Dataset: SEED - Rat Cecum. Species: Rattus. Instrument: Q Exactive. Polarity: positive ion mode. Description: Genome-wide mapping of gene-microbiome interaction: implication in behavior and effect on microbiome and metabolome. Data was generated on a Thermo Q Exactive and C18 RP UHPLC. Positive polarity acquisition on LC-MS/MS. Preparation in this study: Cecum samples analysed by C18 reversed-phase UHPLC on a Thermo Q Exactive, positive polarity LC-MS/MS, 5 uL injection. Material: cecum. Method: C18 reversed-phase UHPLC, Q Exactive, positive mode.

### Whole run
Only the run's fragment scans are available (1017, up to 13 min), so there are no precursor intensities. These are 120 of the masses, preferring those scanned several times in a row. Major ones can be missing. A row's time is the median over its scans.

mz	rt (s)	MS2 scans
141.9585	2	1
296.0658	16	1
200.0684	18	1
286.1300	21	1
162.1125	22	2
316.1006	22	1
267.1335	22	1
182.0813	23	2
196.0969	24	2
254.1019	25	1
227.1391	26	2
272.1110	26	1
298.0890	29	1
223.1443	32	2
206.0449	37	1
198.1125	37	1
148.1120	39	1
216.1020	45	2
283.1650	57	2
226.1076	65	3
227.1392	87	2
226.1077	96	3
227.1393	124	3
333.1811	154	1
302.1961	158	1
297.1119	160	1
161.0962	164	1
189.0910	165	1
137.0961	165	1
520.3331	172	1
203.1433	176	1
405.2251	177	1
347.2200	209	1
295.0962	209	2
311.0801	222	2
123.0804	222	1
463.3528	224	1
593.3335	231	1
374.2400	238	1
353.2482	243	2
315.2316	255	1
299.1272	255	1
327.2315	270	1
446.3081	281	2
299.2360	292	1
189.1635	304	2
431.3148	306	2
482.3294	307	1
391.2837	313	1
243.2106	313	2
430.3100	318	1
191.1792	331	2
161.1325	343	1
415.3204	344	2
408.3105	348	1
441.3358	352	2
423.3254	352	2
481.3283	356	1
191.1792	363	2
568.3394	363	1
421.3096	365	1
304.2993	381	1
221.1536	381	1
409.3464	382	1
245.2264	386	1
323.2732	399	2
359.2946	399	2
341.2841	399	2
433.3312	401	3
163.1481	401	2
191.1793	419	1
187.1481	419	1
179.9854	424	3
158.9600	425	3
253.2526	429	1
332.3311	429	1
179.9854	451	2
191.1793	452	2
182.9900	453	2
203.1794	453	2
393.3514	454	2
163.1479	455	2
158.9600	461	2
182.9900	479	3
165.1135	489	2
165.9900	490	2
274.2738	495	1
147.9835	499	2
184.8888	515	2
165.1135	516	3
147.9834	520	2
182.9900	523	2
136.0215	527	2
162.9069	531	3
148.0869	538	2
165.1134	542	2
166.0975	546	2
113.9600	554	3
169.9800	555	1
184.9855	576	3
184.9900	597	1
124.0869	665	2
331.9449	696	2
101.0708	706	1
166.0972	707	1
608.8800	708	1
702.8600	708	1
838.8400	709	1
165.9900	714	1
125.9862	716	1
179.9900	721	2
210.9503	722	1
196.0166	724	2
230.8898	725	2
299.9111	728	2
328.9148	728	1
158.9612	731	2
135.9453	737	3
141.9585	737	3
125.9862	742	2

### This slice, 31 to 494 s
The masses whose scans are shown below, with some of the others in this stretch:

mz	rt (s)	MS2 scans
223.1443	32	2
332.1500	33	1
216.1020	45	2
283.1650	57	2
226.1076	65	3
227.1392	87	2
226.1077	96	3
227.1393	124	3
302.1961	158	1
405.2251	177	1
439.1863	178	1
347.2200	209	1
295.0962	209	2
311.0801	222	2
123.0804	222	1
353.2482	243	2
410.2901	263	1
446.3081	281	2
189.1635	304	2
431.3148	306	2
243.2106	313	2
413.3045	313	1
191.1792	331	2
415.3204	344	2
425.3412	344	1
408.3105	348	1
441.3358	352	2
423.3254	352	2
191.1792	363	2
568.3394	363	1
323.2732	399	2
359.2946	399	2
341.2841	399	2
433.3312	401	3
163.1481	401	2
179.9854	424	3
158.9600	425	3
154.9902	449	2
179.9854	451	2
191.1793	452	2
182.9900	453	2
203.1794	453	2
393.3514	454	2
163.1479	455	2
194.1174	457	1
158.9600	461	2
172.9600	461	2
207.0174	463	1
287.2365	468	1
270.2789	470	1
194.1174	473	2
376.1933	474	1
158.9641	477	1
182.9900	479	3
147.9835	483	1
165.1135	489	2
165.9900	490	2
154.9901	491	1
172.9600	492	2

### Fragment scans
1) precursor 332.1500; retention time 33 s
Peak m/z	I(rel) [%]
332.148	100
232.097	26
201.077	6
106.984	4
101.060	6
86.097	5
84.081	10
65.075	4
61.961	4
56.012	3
The ion is C18H22NO5+. Confidence 0.99.
Peaks: 332.148 C18H22NO5+ (precursor); 232.097 C13H14NO3+; 101.060 C5H9O2+; 86.097 C5H12N+; 84.081 C5H10N+

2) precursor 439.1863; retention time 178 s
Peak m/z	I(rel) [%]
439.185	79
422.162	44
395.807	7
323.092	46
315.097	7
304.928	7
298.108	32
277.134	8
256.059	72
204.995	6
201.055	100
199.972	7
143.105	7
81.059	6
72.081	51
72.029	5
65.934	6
Tentative composition C24H27N2O6+. Confidence 0.88.
Peaks: 439.185 C24H27N2O6+ (precursor); 422.162 C24H24NO6+ (loss of NH3); 323.092 C19H15O5+; 315.097 C16H15N2O5+; 298.108 C17H16NO4+; 277.134 C18H17N2O+; 256.059 C14H10NO4+; 201.055 C12H9O3+; 72.081 C4H10N+

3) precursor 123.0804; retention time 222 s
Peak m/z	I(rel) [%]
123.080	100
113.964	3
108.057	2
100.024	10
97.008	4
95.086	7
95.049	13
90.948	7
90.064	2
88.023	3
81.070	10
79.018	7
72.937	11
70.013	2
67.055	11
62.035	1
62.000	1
C8H11O+; most likely C8H10O as [M+H]+. No structure assigned. Confidence 0.96.
Peaks: 123.080 C8H11O+ (precursor); 108.057 C7H8O+•; 95.086 C7H11+ (loss of CO); 95.049 C6H7O+ (loss of C2H4); 81.070 C6H9+ (loss of C2H2O); 79.018 C5H3O+ (loss of C3H8); 67.055 C5H7+ (loss of C3H4O)

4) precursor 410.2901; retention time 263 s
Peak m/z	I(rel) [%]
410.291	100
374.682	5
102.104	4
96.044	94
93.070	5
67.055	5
The ion is C23H40NO5+. Confidence 0.99.
Peaks: 410.291 C23H40NO5+ (precursor); 96.044 C5H6NO+; 93.070 C7H9+; 67.055 C5H7+

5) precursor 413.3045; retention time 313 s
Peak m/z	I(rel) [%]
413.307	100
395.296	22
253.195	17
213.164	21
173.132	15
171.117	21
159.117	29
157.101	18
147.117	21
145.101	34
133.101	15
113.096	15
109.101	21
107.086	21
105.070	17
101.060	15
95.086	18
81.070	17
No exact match. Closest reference: a known compound, CC(CCC(O)C(C)C(=O)O)C1CCC2C3C(O)CC4CC(O)CCC4(C)C3CCC12C ([M+H-2H2O]+ 415.3207), shifted by -2.0157 (-H2). Ion formula C27H41O3+. Treat the relationship as a lead only.
Peaks: 413.307 C27H41O3+ (precursor); 395.296 C27H39O2+ (loss of H2O); 253.195 C19H25+; 213.164 C16H21+; 173.132 C13H17+; 171.117 C13H15+; 159.117 C12H15+; 157.101 C12H13+; 147.117 C11H15+; 145.101 C11H13+; 133.101 C10H13+; 109.101 C8H13+; 107.086 C8H11+; 105.070 C8H9+; 95.086 C7H11+

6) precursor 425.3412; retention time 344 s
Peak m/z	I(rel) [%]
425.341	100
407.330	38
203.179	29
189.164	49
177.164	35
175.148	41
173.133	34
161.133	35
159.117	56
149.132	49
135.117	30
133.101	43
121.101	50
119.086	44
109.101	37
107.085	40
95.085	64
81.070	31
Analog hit: 24-oxocholesterol (LMST01010133) | CC(C)C(=O)CCC(C)C1CCC2C3CC=C4CC(O)CCC4(C)C3CCC12C | [M+H-H2O]+ | delta +42.0106 | +C2H2O. Ion formula C29H45O2+. Treat the relationship as a lead only.
Peaks: 425.341 C29H45O2+ (precursor); 407.330 C29H43O+ (loss of H2O); 203.179 C15H23+; 189.164 C14H21+; 177.164 C13H21+; 175.148 C13H19+; 173.133 C13H17+; 161.133 C12H17+; 159.117 C12H15+; 149.132 C11H17+; 135.117 C10H15+; 133.101 C10H13+; 121.101 C9H13+; 119.086 C9H11+; 109.101 C8H13+; 107.085 C8H11+; 95.085 C7H11+; 81.070 C6H9+

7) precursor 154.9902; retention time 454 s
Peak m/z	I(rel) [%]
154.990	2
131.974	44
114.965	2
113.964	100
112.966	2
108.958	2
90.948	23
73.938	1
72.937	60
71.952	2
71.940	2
Reads as inorganic or metal-containing ion. Confidence 0.80.

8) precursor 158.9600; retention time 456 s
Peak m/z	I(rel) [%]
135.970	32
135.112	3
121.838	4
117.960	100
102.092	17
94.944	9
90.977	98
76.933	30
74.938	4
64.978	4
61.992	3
Reads as inorganic or metal-containing ion. Confidence 0.80.

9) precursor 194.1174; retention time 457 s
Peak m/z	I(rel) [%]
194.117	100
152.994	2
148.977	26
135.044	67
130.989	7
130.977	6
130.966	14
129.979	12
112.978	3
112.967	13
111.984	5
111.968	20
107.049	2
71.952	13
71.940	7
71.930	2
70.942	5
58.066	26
C11H16NO2+; most likely C11H16NO2 as [M]+. No structure assigned.

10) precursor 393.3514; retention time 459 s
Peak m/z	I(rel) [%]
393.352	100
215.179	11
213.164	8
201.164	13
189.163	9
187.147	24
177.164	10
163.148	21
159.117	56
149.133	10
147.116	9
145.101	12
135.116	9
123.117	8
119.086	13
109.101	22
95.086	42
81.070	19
Tentative composition C29H45+. Confidence 0.81.
Possible structures for C29H44 [M+H]+ (probability): Cc1ccc2c(c1C)CCC1C2(C)CCC2C3(C)CCCC(C)(C)C3CCC12C (12%); not listed (88%)
Peaks: 393.352 C29H45+ (precursor); 215.179 C16H23+; 213.164 C16H21+; 201.164 C15H21+; 189.163 C14H21+; 187.147 C14H19+; 177.164 C13H21+; 163.148 C12H19+; 159.117 C12H15+; 149.133 C11H17+; 147.116 C11H15+; 145.101 C11H13+; 135.116 C10H15+; 123.117 C9H15+; 119.086 C9H11+; 109.101 C8H13+; 95.086 C7H11+; 81.070 C6H9+

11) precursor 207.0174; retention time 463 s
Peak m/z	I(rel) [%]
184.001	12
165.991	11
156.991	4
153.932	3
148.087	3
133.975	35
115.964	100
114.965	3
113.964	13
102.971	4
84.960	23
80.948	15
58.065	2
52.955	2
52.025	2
Reads as inorganic or metal-containing ion. Confidence 0.80.

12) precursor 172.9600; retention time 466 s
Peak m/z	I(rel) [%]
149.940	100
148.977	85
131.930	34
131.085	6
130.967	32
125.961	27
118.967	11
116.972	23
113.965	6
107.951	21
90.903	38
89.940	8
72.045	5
Reads as inorganic or metal-containing ion. Confidence 0.80.

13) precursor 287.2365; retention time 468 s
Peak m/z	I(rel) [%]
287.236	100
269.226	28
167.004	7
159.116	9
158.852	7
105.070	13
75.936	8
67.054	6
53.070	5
The ion is C20H31O+. Confidence 1.00.
Possible structures (probability): Drostanolone, CC1CC2(C)C(CCC3C4CCC(O)C4(C)CCC32)CC1=O as [M+H-H2O]+ (28%); C=C1CC23CC1CCC2C1(C)CCCC2(C)COC(C3)C21 as [M+H]+ (5%); C=C1CCC2C3CCC4CC(O)CCC4(C)C3=CCC12C as [M+H]+ (3%); not listed (64%)
Peaks: 287.236 C20H31O+ (precursor); 269.226 C20H29+ (loss of H2O); 159.116 C12H15+; 105.070 C8H9+; 67.054 C5H7+

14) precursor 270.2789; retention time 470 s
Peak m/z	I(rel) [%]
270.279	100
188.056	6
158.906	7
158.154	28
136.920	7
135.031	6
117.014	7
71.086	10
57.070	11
C17H36NO+; most likely C17H35NO as [M+H]+. No structure assigned. A better scan would help confirm this. Confidence 0.81.
Peaks: 270.279 C17H36NO+ (precursor); 158.154 C9H20NO+; 71.086 C5H11+; 57.070 C4H9+

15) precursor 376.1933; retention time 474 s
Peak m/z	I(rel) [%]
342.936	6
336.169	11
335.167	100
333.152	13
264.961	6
Tentative formulas, best first: C21H30NO3S+, score 0.46. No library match.

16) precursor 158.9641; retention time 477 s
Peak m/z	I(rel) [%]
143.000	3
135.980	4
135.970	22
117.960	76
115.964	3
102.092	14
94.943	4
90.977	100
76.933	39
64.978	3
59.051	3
Reads as salt cluster ion. Confidence 0.80.

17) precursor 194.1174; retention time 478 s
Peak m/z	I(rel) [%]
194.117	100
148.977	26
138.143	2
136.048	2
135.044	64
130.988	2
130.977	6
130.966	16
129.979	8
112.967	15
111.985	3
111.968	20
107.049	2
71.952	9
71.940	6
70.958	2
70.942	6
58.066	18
C11H16NO2+; most likely C11H16NO2 as [M]+. No structure assigned.

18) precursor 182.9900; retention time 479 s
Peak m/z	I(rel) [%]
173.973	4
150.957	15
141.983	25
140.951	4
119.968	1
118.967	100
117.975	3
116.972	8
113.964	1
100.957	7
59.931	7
Reads as inorganic or metal-containing ion. Confidence 0.80.

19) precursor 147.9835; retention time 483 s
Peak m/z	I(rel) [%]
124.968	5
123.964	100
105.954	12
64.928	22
Reads as inorganic or metal-containing ion. Confidence 0.80.

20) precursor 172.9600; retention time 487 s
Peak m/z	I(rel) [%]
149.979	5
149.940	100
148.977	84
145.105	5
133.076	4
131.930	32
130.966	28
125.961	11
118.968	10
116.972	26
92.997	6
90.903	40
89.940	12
Reads as inorganic or metal-containing ion. Confidence 0.80.

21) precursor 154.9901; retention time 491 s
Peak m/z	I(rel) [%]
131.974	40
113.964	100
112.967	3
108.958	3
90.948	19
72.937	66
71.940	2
Reads as inorganic or metal-containing ion. Confidence 0.80.

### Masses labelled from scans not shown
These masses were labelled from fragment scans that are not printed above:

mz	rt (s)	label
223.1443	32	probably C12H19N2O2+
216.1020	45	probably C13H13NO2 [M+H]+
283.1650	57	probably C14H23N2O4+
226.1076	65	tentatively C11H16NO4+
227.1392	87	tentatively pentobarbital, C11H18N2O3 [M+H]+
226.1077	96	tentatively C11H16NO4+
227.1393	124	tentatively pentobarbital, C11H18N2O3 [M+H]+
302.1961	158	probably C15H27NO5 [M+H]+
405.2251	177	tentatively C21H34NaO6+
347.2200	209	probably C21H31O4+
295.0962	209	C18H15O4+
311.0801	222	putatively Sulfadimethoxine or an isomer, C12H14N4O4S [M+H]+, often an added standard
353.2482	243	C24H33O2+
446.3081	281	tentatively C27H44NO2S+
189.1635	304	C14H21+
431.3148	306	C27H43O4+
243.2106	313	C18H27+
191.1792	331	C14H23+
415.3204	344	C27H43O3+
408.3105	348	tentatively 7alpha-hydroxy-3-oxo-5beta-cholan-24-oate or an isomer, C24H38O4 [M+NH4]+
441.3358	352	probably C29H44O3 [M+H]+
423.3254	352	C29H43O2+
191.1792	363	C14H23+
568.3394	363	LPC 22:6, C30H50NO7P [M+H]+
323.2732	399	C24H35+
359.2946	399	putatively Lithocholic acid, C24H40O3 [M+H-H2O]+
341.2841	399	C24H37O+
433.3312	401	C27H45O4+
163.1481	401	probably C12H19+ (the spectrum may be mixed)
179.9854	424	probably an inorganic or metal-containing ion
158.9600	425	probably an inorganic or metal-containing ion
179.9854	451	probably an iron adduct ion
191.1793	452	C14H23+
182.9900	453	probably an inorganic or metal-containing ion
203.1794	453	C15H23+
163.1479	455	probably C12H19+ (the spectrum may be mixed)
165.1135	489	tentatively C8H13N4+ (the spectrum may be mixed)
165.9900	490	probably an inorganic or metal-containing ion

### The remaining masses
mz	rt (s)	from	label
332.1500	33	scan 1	C18H22NO5+
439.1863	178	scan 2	tentatively C24H27N2O6+
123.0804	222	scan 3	probably C8H10O [M+H]+
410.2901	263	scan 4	C23H40NO5+
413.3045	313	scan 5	C27H41O3+
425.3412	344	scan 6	C29H45O2+
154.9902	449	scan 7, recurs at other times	probably an inorganic or metal-containing ion (perhaps background, or a peak's tail)
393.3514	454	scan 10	tentatively C29H45+
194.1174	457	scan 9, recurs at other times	probably C11H16NO2 [M]+ (perhaps background, or a peak's tail)
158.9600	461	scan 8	probably an inorganic or metal-containing ion
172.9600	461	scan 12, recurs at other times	probably an inorganic or metal-containing ion (perhaps background, or a peak's tail)
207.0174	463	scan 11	probably an inorganic or metal-containing ion
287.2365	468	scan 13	C20H31O+
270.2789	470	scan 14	probably C17H35NO [M+H]+
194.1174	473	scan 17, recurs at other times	probably C11H16NO2 [M]+ (perhaps background, or a peak's tail)
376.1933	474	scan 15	no label
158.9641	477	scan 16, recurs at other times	probably a salt cluster ion (perhaps background, or a peak's tail)
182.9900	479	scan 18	probably an inorganic or metal-containing ion
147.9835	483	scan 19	probably an inorganic or metal-containing ion
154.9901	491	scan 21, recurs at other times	probably an inorganic or metal-containing ion (perhaps background, or a peak's tail)
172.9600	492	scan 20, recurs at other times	probably an inorganic or metal-containing ion (perhaps background, or a peak's tail)